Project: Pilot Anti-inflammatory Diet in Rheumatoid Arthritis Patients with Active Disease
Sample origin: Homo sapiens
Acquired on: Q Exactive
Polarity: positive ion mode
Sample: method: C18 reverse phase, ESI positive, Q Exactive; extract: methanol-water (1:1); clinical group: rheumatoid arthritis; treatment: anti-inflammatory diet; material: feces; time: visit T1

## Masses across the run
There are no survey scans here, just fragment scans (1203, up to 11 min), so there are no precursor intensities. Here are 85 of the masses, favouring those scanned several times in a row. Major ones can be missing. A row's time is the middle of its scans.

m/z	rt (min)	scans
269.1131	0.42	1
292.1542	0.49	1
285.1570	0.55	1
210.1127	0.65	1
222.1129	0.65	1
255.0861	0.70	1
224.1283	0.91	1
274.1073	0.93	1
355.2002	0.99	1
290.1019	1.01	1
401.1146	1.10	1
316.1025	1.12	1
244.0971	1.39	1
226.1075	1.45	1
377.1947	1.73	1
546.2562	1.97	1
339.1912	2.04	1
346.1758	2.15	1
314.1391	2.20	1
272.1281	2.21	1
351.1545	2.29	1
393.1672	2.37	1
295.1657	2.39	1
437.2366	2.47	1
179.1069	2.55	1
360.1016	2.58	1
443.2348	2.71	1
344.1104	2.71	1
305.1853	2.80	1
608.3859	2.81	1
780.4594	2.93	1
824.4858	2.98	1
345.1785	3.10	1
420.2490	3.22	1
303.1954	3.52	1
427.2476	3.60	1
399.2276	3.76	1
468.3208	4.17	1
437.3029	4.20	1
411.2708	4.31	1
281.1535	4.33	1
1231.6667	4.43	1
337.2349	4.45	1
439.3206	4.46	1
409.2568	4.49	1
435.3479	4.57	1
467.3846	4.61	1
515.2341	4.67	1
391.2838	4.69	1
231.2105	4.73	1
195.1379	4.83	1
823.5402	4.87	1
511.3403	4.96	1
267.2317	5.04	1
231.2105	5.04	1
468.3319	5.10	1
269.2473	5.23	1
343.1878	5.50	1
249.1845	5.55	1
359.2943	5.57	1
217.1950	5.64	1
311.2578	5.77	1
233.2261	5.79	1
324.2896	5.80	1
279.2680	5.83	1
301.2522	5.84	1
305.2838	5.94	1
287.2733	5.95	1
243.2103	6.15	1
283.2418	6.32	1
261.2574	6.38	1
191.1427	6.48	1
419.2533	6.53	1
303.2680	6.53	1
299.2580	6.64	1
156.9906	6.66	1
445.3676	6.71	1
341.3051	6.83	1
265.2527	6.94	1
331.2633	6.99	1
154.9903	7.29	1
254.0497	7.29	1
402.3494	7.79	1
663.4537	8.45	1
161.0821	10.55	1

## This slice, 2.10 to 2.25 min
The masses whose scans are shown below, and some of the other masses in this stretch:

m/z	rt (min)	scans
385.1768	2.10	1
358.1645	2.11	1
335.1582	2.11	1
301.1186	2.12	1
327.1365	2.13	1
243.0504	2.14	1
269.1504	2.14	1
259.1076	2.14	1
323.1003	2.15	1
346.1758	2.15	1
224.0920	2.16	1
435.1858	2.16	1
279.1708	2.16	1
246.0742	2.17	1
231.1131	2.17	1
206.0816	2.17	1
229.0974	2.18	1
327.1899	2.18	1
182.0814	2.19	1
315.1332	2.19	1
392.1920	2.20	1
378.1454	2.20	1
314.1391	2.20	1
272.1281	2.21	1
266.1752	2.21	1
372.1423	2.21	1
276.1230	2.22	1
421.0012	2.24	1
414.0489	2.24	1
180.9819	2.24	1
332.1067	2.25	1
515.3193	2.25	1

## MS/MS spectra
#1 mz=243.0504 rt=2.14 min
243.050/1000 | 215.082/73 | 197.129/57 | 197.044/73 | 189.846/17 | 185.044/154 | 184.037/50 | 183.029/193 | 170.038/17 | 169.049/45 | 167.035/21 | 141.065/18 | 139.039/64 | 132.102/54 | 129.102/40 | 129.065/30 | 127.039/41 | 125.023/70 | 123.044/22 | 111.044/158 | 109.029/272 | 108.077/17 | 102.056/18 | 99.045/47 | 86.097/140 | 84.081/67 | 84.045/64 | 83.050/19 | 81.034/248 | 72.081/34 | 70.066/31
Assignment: Mass differences fit CH2O2 to 197.044, C2H4O2 to 183.029. Fragments with one fitting formula: 127.039 C6H7O3+, 125.023 C6H5O3+, 111.044 C6H7O2+, 109.029 C6H5O2+, 99.045 C5H7O2+, 84.045 C4H6NO+, 83.050 C5H7O+, 81.034 C5H5O+. Commonly read as 84.045 (glutamate or glutamine fragment), though other structures fit. No confident formula. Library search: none.

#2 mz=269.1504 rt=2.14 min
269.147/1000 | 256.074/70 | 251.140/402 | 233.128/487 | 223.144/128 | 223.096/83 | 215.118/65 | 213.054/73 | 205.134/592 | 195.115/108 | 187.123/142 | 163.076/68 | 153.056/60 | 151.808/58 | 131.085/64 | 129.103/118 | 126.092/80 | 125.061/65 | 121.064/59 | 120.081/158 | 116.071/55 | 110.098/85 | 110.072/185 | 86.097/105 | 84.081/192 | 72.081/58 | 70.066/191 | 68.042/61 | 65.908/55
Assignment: Mass differences fit H2O to 251.140, 3 H2O to 215.118, CH2O2 + H2O to 205.134. Candidate ion formulas, none certain: C13H21N2O4+ 0.77. If right, neutral C13H20N2O4, [M+H]+. Assuming C13H21N2O4+: fragment formulas: 251.140 C13H19N2O3+, 233.128 C13H17N2O2+, 223.144 C12H19N2O2+, 215.118 C13H15N2O+, 205.134 C12H17N2O+, 187.123 C12H15N2+, 163.076 C10H11O2+, 131.085 C10H11+, 129.103 C6H13N2O+, 126.092 C7H12NO+, 120.081 C8H10N+, 116.071 C5H10NO2+, 110.098 C7H12N+, 86.097 C5H12N+, 84.081 C5H10N+, 72.081 C4H10N+, 70.066 C4H8N+. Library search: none.

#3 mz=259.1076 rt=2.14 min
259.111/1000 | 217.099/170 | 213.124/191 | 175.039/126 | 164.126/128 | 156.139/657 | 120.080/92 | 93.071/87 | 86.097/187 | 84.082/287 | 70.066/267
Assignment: Mass differences fit C2H2O to 217.099. Fragments with one fitting formula: 120.080 C8H10N+, 86.097 C5H12N+, 84.082 C5H10N+, 70.066 C4H8N+. Commonly read as 86.097 (leucine or isoleucine immonium), 84.082 (lysine or pipecolate immonium), 70.066 (proline immonium), though other structures fit. No confident formula. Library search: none.

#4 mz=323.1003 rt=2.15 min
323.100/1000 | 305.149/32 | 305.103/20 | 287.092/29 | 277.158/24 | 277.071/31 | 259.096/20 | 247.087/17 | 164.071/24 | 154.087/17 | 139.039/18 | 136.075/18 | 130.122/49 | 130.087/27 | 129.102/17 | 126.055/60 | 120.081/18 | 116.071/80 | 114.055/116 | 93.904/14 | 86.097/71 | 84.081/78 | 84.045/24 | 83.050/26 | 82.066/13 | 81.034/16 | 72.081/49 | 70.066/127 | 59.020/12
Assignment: Likely formula C16H16N2O4 ([M+Na]+, ion C16H16N2NaO4+). Likely class: Benzene and substituted derivatives. This ion alone may not settle the call.
Annotated peaks:
  323.100: C16H16N2NaO4+ precursor
  277.071: C15H12NNaO3+•
  247.087: C16H11N2O+
  164.071: C9H10NO2+
  154.087: C8H12NO2+
  139.039: C7H7O3+
  136.075: C8H10NO+
  130.087: C6H12NO2+
  126.055: C6H8NO2+
  120.081: C8H10N+
  116.071: C5H10NO2+
  114.055: C5H8NO2+
  84.081: C5H10N+
  84.045: C4H6NO+
  83.050: C5H7O+
  81.034: C5H5O+
  72.081: C4H10N+
  70.066: C4H8N+

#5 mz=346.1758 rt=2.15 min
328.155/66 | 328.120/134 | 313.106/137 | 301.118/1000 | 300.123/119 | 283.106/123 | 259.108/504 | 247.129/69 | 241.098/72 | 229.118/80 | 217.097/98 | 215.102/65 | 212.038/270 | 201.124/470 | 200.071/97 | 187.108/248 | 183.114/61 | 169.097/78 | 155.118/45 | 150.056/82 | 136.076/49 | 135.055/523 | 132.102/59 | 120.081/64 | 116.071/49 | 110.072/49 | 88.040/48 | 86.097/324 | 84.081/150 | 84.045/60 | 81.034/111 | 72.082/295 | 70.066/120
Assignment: Mass differences fit C2H7N to 301.118. Candidate ion formulas, none certain: C18H24N3O4+ 0.53. If right, neutral C18H23N3O4, [M+H]+. Assuming C18H24N3O4+: peaks explained: 301.118 C16H17N2O4+, 300.123 C17H18NO4+, 259.108 C14H15N2O3+, 241.098 C14H13N2O2+, 229.118 C10H17N2O4+, 215.102 C9H15N2O4+, 201.124 C9H17N2O3+, 200.071 C12H10NO2+, 187.108 C8H15N2O3+, 183.114 C9H15N2O2+, 169.097 C8H13N2O2+, 155.118 C8H15N2O+, 150.056 C8H8NO2+, 136.076 C8H10NO+, 135.055 C7H7N2O+, 132.102 C6H14NO2+, 120.081 C8H10N+, 116.071 C5H10NO2+, 110.072 C5H8N3+, 88.040 C3H6NO2+, 86.097 C5H12N+, 84.081 C5H10N+, 84.045 C4H6NO+, 81.034 C5H5O+, 72.082 C4H10N+, 70.066 C4H8N+. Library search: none.

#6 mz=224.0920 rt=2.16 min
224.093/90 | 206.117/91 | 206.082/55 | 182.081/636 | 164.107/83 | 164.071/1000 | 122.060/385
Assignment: Likely formula C11H13NO4 ([M+H]+, ion C11H14NO4+). Likely class: Phenylpropanoic acids.
Annotated peaks:
  224.093: C11H14NO4+ precursor
  206.082: C11H12NO3+ loss of H2O
  182.081: C9H12NO3+ loss of C2H2O
  164.071: C9H10NO2+ loss of C2H4O2
  122.060: C7H8NO+
Structure candidates for C11H13NO4 [M+H]+, most likely first:
  3-(3-acetamido-4-hydroxyphenyl)propanoic acid, CC(=O)Nc1cc(CCC(=O)O)ccc1O, p=0.26
  other, p=0.74

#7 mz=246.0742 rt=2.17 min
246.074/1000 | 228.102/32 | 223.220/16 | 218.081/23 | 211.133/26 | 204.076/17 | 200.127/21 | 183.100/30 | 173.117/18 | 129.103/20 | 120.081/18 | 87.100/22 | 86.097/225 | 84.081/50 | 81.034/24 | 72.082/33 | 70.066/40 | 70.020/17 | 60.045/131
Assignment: Appears at about the same time as scan 6, and together they fit one molecule, C11H13NO4, as [M+H]+ there and [M+Na]+ here. So this ion is probably C11H13NNaO4+.

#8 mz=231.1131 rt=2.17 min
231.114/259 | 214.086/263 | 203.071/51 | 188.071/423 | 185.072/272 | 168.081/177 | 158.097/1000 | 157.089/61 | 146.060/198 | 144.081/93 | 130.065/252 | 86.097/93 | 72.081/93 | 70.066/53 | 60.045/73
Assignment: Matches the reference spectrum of Tetrahydroharman-3-carboxylic acid. Formula C13H14N2O2, ion [M+H]+, structure CC1NC(C(=O)O)Cc2c1[nH]c1ccccc21. (Alkaloids and derivatives / Harmala alkaloids).
Annotated peaks:
  231.114: C13H15N2O2+ precursor
  214.086: C13H12NO2+ loss of NH3
  188.071: C11H10NO2+ loss of C2H5N
  168.081: C12H10N+ loss of CH5NO2
  158.097: C11H12N+ loss of C2H3NO2
  146.060: C9H8NO+ loss of C4H7NO
  144.081: C10H10N+ loss of C3H5NO2
  130.065: C9H8N+ indolylmethyl (quinolinium)

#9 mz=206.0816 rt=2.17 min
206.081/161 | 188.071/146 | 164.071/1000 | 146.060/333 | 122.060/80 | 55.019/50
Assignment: Appears at about the same time as scan 6, and together they fit one molecule, C11H13NO4, as [M+H]+ there and [M+H-H2O]+ here. The ion is then C11H12NO3+.
Annotated peaks:
  206.081: C11H12NO3+ precursor
  188.071: C11H10NO2+ loss of H2O
  164.071: C9H10NO2+ loss of C2H2O
  146.060: C9H8NO+ loss of C2H4O2
  122.060: C7H8NO+ loss of C4H4O2
  55.019: C3H3O+

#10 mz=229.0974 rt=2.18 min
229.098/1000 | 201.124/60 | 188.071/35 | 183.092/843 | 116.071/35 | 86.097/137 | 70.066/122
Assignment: Best ion formula, uncertain: C13H13N2O2+.
Annotated peaks:
  229.098: C13H13N2O2+ precursor
  188.071: C11H10NO2+ loss of C2H3N
  183.092: C12H11N2+ loss of CH2O2
  70.066: C4H8N+
Structure candidates for C13H12N2O2 [M+H]+, most likely first:
  CC1=NC(C(=O)O)Cc2c1[nH]c1ccccc21, p=0.32
  other, p=0.68

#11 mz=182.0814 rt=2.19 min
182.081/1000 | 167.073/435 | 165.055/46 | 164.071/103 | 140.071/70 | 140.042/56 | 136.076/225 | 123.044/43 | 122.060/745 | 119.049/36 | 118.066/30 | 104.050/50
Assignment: Ion formula C9H12NO3+; adduct and structure open. Possibly formed in the source.
Annotated peaks:
  182.081: C9H12NO3+ precursor
  165.055: C9H9O3+ loss of NH3
  164.071: C9H10NO2+ loss of H2O
  140.071: C7H10NO2+ loss of C2H2O
  136.076: C8H10NO+ loss of CH2O2
  123.044: C7H7O2+ loss of C2H5NO
  122.060: C7H8NO+ loss of C2H4O2
  119.049: C8H7O+ loss of CH5NO2
  118.066: C8H8N+ loss of CH2O2 + H2O
  104.050: C7H6N+ loss of C2H6O3

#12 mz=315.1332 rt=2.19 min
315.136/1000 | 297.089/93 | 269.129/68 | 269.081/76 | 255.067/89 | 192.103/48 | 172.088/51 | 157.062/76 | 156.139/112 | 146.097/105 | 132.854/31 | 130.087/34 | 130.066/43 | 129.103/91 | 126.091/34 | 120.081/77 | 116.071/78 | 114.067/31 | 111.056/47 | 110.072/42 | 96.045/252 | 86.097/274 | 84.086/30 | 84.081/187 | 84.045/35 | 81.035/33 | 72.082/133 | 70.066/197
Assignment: Ion formula C17H19N2O4+; adduct and structure open. Likely class: Carboxylic acids and derivatives.
Annotated peaks:
  315.136: C17H19N2O4+ precursor
  269.129: C16H17N2O2+ loss of CH2O2
  269.081: C16H13O4+ loss of CH6N2
  255.067: C15H11O4+ loss of C2H8N2
  192.103: C11H14NO2+
  157.062: C6H9N2O3+
  146.097: C10H12N+
  130.087: C6H12NO2+
  130.066: C9H8N+
  129.103: C6H13N2O+
  126.091: C7H12NO+
  120.081: C8H10N+
  116.071: C5H10NO2+
  111.056: C5H7N2O+
  96.045: C5H6NO+
  86.097: C5H12N+
  84.081: C5H10N+
  84.045: C4H6NO+
  81.035: C5H5O+
  72.082: C4H10N+
  70.066: C4H8N+
Structure candidates for C17H19N2O4 [M]+, most likely first:
  CC(C(=O)NC(Cc1ccccc1)C(=O)O)[n+]1cccc(O)c1 (in silico), p=0.20
  other, p=0.80

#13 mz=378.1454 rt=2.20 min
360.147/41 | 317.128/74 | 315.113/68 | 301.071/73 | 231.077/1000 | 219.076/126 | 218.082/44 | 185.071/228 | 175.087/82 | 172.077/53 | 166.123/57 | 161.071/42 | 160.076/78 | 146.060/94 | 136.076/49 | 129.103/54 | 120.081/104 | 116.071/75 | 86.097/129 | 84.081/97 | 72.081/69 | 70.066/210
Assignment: Fragments with one fitting formula: 166.123 C10H16NO+, 129.103 C6H13N2O+, 120.081 C8H10N+, 116.071 C5H10NO2+, 86.097 C5H12N+, 84.081 C5H10N+, 72.081 C4H10N+, 70.066 C4H8N+. Commonly read as 70.066 (proline immonium), though other structures fit. Candidate ion formulas, none certain: C21H20N3O4+ 0.17. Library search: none.

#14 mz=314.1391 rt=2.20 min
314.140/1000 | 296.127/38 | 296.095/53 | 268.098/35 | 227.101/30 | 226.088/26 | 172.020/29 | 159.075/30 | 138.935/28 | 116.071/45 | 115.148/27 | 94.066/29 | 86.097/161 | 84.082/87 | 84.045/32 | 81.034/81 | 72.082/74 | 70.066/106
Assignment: Best ion formula, uncertain: C18H20NO4+.
Annotated peaks:
  314.140: C18H20NO4+ precursor
  268.098: C16H14NO3+ loss of C2H6O
  116.071: C5H10NO2+
  94.066: C6H8N+
  86.097: C5H12N+
  84.082: C5H10N+
  84.045: C4H6NO+
  81.034: C5H5O+
  72.082: C4H10N+
  70.066: C4H8N+

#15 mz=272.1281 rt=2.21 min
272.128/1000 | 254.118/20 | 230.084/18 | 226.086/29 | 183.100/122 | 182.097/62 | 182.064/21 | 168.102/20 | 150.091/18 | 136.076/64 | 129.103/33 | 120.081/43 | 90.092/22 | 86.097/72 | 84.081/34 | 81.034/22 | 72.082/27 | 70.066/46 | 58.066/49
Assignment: Best ion formula, uncertain: C16H18NO3+. This scan alone may not settle the call.
Annotated peaks:
  272.128: C16H18NO3+ precursor
  254.118: C16H16NO2+ loss of H2O
  226.086: C14H12NO2+ loss of C2H6O
  182.097: C13H12N+ loss of C3H6O3
  168.102: C9H14NO2+
  150.091: C9H12NO+
  136.076: C8H10NO+
  120.081: C8H10N+
  90.092: C4H12NO+
  86.097: C5H12N+
  84.081: C5H10N+
  81.034: C5H5O+
  72.082: C4H10N+
  70.066: C4H8N+
  58.066: C3H8N+

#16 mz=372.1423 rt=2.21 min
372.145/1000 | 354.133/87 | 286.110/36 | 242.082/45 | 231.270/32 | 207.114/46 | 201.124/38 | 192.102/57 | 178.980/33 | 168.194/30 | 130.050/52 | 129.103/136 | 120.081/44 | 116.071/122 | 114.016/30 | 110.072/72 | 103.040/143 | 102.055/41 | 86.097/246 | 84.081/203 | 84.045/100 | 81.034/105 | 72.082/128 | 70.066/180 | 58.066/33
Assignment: Mass differences fit H2O to 354.133. Fragments with one fitting formula: 130.050 C5H8NO3+, 129.103 C6H13N2O+, 120.081 C8H10N+, 116.071 C5H10NO2+, 103.040 C4H7O3+, 102.055 C4H8NO2+, 86.097 C5H12N+, 84.081 C5H10N+, 84.045 C4H6NO+, 81.034 C5H5O+, 72.082 C4H10N+, 70.066 C4H8N+, 58.066 C3H8N+. Commonly read as 120.081 (phenylalanine immonium), 86.097 (leucine or isoleucine immonium), 84.081 (lysine or pipecolate immonium), though other structures fit. No confident formula. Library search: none.

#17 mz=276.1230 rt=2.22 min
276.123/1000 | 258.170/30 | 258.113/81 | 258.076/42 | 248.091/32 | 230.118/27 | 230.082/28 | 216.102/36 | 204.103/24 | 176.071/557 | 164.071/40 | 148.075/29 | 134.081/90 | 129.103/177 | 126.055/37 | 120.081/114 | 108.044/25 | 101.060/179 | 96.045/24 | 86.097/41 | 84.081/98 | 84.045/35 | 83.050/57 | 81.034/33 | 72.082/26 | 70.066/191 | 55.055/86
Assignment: Best ion formula, uncertain: C15H18NO4+.
Annotated peaks:
  276.123: C15H18NO4+ precursor
  258.113: C15H16NO3+ loss of H2O
  248.091: C13H14NO4+ loss of C2H4
  230.118: C14H16NO2+ loss of CH2O2
  230.082: C13H12NO3+ loss of C2H6O
  216.102: C13H14NO2+ loss of C2H4O2
  204.103: C12H14NO2+ loss of C3H4O2
  176.071: C10H10NO2+
  164.071: C9H10NO2+
  148.075: C9H10NO+
  134.081: C5H12NO3+
  126.055: C6H8NO2+
  120.081: C8H10N+
  108.044: C6H6NO+
  101.060: C5H9O2+
  96.045: C5H6NO+
  86.097: C5H12N+
  84.081: C5H10N+
  84.045: C4H6NO+
  83.050: C5H7O+
  81.034: C5H5O+
  72.082: C4H10N+
  70.066: C4H8N+
  55.055: C4H7+

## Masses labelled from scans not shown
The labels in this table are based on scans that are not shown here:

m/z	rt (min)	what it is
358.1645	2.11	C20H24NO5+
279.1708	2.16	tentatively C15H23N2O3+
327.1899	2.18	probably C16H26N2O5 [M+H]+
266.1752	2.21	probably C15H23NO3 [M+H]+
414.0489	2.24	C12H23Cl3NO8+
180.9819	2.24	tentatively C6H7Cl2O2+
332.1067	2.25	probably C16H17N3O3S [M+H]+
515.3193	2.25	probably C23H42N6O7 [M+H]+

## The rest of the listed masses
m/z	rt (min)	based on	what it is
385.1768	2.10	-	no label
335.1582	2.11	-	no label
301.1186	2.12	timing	probably [M+H]+ of the molecule that gives 323.1003 (C16H16N2O4)
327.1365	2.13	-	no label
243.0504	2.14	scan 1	no label
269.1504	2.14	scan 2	no label
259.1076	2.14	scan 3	no label
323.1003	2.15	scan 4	probably C16H16N2O4 [M+Na]+
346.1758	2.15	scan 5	no label
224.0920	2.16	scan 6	probably C11H13NO4 [M+H]+
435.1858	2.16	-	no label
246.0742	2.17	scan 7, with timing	probably [M+Na]+ of the molecule that gives 224.0920 (C11H13NO4)
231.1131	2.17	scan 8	putatively Tetrahydroharman-3-carboxylic acid, C13H14N2O2 [M+H]+
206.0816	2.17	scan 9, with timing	probably [M+H-H2O]+ of the molecule that gives 224.0920 (C11H13NO4)
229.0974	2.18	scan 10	tentatively C13H13N2O2+
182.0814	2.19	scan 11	C9H12NO3+
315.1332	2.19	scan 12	C17H19N2O4+
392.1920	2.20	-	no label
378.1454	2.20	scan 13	no label
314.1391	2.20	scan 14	tentatively C18H20NO4+
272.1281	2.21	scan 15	tentatively C16H18NO3+
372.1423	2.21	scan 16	no label
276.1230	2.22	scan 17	tentatively C15H18NO4+
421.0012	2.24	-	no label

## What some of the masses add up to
- At 2.15 min, 2 masses probably come from one molecule, C16H16N2O4: 323.1003 [M+Na]+ and 301.1186 [M+H]+.
- At 2.16 min, 3 masses probably come from one molecule, C11H13NO4: 224.0920 [M+H]+, 246.0742 [M+Na]+ and 206.0816 [M+H-H2O]+.